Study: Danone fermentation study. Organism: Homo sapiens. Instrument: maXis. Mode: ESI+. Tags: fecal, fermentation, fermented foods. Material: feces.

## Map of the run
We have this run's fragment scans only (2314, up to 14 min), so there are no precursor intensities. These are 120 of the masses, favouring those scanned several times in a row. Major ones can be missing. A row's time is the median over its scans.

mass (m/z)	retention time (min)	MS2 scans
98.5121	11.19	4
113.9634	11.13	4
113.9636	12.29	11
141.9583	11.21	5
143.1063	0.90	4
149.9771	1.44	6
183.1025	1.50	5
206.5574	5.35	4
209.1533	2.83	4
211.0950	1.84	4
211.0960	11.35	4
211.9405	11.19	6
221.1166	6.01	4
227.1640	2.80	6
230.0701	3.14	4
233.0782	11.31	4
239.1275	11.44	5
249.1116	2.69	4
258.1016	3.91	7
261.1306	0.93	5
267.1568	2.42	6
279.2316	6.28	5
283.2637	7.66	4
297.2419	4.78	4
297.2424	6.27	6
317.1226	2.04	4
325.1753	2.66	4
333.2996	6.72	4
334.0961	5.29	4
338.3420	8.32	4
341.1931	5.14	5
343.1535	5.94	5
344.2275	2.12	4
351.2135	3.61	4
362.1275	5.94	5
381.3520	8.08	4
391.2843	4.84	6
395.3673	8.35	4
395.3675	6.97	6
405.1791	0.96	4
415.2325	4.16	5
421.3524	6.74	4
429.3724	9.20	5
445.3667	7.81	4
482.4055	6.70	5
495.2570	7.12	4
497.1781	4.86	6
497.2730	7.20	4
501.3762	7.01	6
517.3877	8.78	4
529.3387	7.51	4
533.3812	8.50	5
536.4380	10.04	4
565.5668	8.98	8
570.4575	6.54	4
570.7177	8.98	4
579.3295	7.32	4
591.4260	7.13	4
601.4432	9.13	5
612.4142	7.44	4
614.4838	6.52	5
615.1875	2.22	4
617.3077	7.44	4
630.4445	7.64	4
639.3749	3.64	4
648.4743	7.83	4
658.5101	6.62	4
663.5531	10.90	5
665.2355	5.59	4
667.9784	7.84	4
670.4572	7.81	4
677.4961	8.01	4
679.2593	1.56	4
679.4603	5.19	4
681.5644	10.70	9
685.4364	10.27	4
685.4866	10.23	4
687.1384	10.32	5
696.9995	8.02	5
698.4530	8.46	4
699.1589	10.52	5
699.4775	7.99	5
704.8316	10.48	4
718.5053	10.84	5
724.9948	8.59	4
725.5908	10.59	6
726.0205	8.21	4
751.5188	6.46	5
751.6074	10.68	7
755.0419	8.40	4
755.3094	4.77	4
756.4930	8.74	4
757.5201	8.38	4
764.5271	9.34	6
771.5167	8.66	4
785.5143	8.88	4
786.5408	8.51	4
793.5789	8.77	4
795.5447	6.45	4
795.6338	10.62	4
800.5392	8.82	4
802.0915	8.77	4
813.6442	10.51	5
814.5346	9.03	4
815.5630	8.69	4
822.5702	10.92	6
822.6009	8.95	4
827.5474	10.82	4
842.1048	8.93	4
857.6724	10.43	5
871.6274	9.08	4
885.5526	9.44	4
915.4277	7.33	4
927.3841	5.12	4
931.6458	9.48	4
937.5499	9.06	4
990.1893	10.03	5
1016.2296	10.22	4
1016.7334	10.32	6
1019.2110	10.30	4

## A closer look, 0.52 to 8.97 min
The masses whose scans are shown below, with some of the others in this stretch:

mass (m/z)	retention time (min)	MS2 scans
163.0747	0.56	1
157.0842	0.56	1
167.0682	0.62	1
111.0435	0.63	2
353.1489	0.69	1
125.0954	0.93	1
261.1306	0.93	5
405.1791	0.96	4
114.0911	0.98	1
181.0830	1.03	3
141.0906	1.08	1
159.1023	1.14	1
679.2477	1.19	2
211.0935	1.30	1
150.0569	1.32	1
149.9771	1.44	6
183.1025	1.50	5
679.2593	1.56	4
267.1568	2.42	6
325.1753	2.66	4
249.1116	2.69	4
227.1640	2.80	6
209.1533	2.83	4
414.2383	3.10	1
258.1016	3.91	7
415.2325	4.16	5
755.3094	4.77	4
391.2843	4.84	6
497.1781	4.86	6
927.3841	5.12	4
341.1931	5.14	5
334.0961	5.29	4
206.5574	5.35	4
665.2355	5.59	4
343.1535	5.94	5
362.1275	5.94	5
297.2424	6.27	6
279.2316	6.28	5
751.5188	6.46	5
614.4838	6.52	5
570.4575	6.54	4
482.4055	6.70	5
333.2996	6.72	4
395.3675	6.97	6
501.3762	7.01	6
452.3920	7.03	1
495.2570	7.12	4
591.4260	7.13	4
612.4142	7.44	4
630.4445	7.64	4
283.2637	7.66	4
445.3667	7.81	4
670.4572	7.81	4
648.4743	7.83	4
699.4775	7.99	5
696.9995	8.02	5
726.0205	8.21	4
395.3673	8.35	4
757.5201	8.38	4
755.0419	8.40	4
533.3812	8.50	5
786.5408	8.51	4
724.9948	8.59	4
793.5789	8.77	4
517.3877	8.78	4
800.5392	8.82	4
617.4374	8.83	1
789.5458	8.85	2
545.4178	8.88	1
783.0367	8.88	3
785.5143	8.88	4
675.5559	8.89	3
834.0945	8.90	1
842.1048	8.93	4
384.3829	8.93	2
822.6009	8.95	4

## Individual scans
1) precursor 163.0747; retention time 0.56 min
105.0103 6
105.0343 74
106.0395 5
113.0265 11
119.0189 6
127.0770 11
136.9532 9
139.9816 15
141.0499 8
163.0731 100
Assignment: Formula candidates: C10H11O2+ 0.36.

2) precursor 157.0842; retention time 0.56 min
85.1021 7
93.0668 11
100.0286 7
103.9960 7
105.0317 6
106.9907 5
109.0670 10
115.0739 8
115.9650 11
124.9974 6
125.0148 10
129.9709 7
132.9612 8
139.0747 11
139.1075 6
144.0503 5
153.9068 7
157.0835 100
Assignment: Ion formula probably C6H14NaO3+. The call may need more than this one scan.

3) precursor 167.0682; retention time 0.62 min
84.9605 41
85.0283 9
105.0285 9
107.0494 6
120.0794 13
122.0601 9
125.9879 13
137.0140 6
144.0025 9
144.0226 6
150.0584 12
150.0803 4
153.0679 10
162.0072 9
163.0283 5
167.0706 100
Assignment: Reads as inorganic or metal-containing ion. This scan alone may not settle the call. Confidence 0.73.

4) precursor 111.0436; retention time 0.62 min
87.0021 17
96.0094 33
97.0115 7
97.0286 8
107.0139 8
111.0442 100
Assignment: Ion formula probably C6H7O2+. This scan alone may not settle the call.

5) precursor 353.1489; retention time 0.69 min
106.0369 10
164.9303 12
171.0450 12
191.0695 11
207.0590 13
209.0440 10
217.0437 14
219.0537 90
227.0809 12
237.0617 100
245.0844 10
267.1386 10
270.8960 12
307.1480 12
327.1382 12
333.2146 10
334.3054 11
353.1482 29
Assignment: Ion formula probably C20H21N2O4+. This scan alone may not settle the call.

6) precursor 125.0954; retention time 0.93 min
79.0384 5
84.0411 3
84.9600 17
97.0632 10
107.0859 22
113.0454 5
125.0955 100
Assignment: Ion formula C8H13O+; adduct and structure open. This scan alone may not settle the call.

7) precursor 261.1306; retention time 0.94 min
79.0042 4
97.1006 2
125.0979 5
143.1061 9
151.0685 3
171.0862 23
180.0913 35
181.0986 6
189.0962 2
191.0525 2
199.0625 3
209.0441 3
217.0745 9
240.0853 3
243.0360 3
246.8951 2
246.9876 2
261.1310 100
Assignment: Ion formula probably C10H22NaO6+. Another ion of the same compound would help confirm this.

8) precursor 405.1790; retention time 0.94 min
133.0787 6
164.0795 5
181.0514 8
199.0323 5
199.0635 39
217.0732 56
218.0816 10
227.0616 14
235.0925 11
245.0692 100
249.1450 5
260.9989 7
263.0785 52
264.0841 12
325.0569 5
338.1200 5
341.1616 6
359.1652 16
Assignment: Ion formula probably C24H25N2O4+. This scan alone may not settle the call. Confidence 0.74.
Annotated peaks:
- 199.0635: C12H9NO2+•
- 217.0732: C12H11NO3+•
- 218.0816: C12H12NO3+
- 245.0692: C16H9N2O+

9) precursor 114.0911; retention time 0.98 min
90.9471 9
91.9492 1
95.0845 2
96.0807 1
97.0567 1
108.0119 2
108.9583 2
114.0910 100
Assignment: Ion formula probably C6H12NO+.

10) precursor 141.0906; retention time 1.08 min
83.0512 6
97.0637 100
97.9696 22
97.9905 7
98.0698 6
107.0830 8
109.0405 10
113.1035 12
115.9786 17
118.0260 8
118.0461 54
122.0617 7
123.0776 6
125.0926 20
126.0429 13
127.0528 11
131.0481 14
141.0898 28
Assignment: Ion formula C8H13O2+; adduct and structure open. This scan alone may not settle the call. Much of the strong signal is not assigned to this ion.

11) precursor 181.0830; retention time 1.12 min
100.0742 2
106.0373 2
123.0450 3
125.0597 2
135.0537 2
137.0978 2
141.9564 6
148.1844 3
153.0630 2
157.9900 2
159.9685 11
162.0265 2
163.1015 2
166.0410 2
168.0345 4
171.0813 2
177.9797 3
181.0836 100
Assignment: Reads as inorganic or metal-containing ion. This scan alone may not settle the call. Confidence 0.75.

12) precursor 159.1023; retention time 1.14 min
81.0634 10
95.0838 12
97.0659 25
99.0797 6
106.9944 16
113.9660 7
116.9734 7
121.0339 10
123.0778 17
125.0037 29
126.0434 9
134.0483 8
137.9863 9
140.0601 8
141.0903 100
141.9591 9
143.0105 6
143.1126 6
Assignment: C8H15O3+; most likely C8H14O3 as [M+H]+. No structure assigned. This scan alone may not settle the call. Confidence 0.85.
Annotated peaks:
- 99.0797: C6H11O+ (C2H4O2 lost)
- 141.0903: C8H13O2+ (H2O lost)

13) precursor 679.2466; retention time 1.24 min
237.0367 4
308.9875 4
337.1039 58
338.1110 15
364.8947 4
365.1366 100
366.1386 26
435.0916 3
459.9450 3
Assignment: Ion formula probably C35H35N8O5S+. This scan alone may not settle the call. Confidence 0.59.
Chance of each structure for C35H34N8O5S [M+H]+:
- [C-]#[N+]C(=Cc1cc2c(s1)-c1ccc(N(C)CCOC(=O)NCc3ccc(COc4nc(N)nc5nc[nH]c45)cc3)cc1C2(C)C)C(=O)OC 9%
- COC(=O)C(C#N)=Cc1cc2c(s1)-c1ccc(N(C)CCOC(=O)NCc3ccc(COc4nc(N)nc5nc[nH]c45)cc3)cc1C2(C)C 4%
- other 87%

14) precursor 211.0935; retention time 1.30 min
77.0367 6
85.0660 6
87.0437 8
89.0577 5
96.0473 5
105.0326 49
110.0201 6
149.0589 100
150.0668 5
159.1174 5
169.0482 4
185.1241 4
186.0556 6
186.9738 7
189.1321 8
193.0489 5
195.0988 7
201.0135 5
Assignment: Ion formula probably C9H16NaO4+. This scan alone may not settle the call.

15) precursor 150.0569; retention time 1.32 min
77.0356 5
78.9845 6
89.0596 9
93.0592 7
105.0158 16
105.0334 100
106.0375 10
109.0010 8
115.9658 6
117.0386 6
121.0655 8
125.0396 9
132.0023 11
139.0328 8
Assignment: Fragments with one fitting formula: 89.0596 C4H9O2+.

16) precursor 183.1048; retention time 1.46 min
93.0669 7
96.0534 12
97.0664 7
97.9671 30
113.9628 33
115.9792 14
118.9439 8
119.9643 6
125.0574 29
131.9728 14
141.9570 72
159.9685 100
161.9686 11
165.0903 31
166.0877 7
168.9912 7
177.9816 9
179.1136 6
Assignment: Reads as inorganic or metal-containing ion. This scan alone may not settle the call. Confidence 0.73.

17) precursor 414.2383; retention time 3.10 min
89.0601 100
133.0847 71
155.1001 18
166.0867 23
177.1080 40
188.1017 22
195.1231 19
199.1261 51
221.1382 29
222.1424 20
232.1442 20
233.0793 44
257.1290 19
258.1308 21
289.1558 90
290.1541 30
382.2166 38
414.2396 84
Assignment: Fragments with one fitting formula: 166.0867 C9H12NO2+, 89.0601 C4H9O2+. Commonly read as 89.0601 (polyethylene glycol unit), though other structures fit.

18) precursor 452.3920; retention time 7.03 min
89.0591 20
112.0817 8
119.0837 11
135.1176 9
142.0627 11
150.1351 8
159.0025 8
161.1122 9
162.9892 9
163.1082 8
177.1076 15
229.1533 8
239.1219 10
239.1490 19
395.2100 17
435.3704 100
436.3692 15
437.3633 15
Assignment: Ion formula probably C24H54NO6+. This scan alone may not settle the call.

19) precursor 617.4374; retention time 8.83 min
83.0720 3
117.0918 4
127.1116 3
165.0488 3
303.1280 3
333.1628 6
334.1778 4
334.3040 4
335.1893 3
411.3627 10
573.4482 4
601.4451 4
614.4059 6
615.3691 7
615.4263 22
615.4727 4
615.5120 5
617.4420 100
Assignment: Ion formula probably C35H62NaO7+. This scan alone may not settle the call.

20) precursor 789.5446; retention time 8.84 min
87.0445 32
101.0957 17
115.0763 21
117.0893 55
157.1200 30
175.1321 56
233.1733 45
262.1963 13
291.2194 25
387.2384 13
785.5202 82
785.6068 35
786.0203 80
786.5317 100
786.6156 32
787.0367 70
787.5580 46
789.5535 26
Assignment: Fragments with one fitting formula: 87.0445 C4H7O2+.

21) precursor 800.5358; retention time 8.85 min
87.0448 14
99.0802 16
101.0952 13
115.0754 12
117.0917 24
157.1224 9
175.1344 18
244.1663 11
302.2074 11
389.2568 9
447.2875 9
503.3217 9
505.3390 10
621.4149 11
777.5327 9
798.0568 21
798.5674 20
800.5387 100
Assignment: Fragments with one fitting formula: 157.1224 C9H17O2+, 117.0917 C6H13O2+, 115.0754 C6H11O2+, 87.0448 C4H7O2+.

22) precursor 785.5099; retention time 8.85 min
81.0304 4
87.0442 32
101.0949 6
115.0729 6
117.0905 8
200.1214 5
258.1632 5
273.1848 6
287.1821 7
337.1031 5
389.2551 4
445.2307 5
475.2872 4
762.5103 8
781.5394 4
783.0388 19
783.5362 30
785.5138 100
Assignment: Fragments with one fitting formula: 87.0442 C4H7O2+.

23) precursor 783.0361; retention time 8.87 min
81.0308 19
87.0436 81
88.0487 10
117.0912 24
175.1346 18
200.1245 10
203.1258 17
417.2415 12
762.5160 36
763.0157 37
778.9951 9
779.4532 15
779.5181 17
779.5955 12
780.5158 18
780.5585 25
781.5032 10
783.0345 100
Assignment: Fragments with one fitting formula: 117.0912 C6H13O2+, 87.0436 C4H7O2+.

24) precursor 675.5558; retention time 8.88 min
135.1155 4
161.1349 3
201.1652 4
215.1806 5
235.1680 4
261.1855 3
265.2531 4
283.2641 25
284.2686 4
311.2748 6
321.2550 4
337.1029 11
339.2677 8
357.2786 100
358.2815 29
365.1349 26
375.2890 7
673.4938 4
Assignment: Ion formula probably C42H75O6+. This scan alone may not settle the call. Confidence 0.73.
Chance of each structure for C42H74O6 [M+H]+:
- CCCCCCC(O)CCCCCCCCCCC(=O)OC1CCC2(C)C(CCC3C2CC(O)C2(C)C(C(C)CCC(=O)O)CCC32)C1 (in silico) 6%
- CCCCCCC(O)CCCCCCCCCCC(=O)OC1CCC2(C)C(C1)CC(O)C1C2CCC2(C)C(C(C)CCC(=O)O)CCC12 (in silico) 4%
- other 90%
Annotated peaks:
- 265.2531: C18H33O+
- 283.2641: C18H35O2+
- 339.2677: C24H35O+
- 357.2786: C24H37O2+
- 375.2890: C24H39O3+

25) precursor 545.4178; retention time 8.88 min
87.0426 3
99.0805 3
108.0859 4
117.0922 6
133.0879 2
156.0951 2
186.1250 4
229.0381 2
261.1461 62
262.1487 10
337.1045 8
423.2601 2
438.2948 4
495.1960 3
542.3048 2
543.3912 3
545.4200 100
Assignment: Ion formula probably C34H57O5+. This scan alone may not settle the call.

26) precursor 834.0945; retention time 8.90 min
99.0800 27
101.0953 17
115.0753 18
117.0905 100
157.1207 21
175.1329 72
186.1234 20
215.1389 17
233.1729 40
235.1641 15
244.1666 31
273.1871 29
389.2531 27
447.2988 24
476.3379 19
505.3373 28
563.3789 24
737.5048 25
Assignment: Fragments with one fitting formula: 115.0753 C6H11O2+.

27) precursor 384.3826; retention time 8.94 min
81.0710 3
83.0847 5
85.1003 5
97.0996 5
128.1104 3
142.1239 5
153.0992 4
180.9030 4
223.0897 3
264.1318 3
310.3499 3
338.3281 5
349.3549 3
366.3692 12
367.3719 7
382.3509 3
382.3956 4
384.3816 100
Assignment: Ion formula probably C24H50NO2+.

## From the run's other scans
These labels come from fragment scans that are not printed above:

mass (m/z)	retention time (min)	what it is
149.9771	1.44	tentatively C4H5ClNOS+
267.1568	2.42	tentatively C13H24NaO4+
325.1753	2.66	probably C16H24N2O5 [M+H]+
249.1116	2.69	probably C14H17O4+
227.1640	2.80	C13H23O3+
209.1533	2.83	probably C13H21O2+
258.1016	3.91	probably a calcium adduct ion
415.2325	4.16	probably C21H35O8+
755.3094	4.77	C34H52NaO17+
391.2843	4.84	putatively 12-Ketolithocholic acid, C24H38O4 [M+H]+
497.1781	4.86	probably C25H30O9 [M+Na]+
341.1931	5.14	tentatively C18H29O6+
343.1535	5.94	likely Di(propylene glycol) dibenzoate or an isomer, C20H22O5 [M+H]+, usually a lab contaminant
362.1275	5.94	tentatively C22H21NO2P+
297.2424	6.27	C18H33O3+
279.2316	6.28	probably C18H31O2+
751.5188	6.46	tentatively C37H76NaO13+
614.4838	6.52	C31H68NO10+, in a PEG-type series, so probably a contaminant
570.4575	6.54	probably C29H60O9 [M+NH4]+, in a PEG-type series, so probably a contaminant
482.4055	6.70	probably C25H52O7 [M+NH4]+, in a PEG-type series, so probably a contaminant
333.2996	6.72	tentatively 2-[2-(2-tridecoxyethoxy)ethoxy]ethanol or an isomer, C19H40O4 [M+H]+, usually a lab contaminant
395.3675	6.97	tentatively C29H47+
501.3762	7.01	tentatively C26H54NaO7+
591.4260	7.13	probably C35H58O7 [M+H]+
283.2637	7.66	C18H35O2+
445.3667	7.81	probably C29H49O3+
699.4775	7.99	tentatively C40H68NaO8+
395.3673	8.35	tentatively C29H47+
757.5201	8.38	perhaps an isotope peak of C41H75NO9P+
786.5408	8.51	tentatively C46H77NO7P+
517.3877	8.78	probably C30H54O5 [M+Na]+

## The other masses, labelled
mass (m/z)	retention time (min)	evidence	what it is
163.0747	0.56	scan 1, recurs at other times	no label (perhaps background, or a peak's tail)
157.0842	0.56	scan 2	tentatively C6H14NaO3+
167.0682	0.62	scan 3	probably an inorganic or metal-containing ion
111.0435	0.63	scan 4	tentatively C6H7O2+
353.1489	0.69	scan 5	tentatively C20H21N2O4+
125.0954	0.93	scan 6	probably C8H13O+
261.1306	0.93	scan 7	tentatively C10H22NaO6+
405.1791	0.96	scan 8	tentatively C24H25N2O4+
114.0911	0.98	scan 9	tentatively C6H12NO+
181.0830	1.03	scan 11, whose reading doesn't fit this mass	no label
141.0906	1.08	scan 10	probably C8H13O2+ (the spectrum may be mixed)
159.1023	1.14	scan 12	probably C8H14O3 [M+H]+
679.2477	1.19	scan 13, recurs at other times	tentatively C35H35N8O5S+ (perhaps background, or a peak's tail)
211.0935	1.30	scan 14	tentatively C9H16NaO4+
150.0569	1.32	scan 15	no label
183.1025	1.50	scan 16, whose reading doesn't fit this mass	no label
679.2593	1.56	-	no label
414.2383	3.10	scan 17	no label
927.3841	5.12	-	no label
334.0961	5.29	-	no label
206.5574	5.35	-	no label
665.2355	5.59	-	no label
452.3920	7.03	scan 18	tentatively C24H54NO6+
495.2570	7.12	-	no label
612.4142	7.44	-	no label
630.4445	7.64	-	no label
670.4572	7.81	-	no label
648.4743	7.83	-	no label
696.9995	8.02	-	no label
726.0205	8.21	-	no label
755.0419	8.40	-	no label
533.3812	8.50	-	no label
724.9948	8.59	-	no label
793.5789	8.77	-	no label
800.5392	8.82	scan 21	no label
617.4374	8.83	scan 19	tentatively C35H62NaO7+
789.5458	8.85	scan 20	no label
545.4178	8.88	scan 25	tentatively C34H57O5+
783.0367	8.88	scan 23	no label
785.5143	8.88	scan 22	no label
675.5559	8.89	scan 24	tentatively C42H75O6+
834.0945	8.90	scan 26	no label
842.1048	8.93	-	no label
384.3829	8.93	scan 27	tentatively C24H50NO2+
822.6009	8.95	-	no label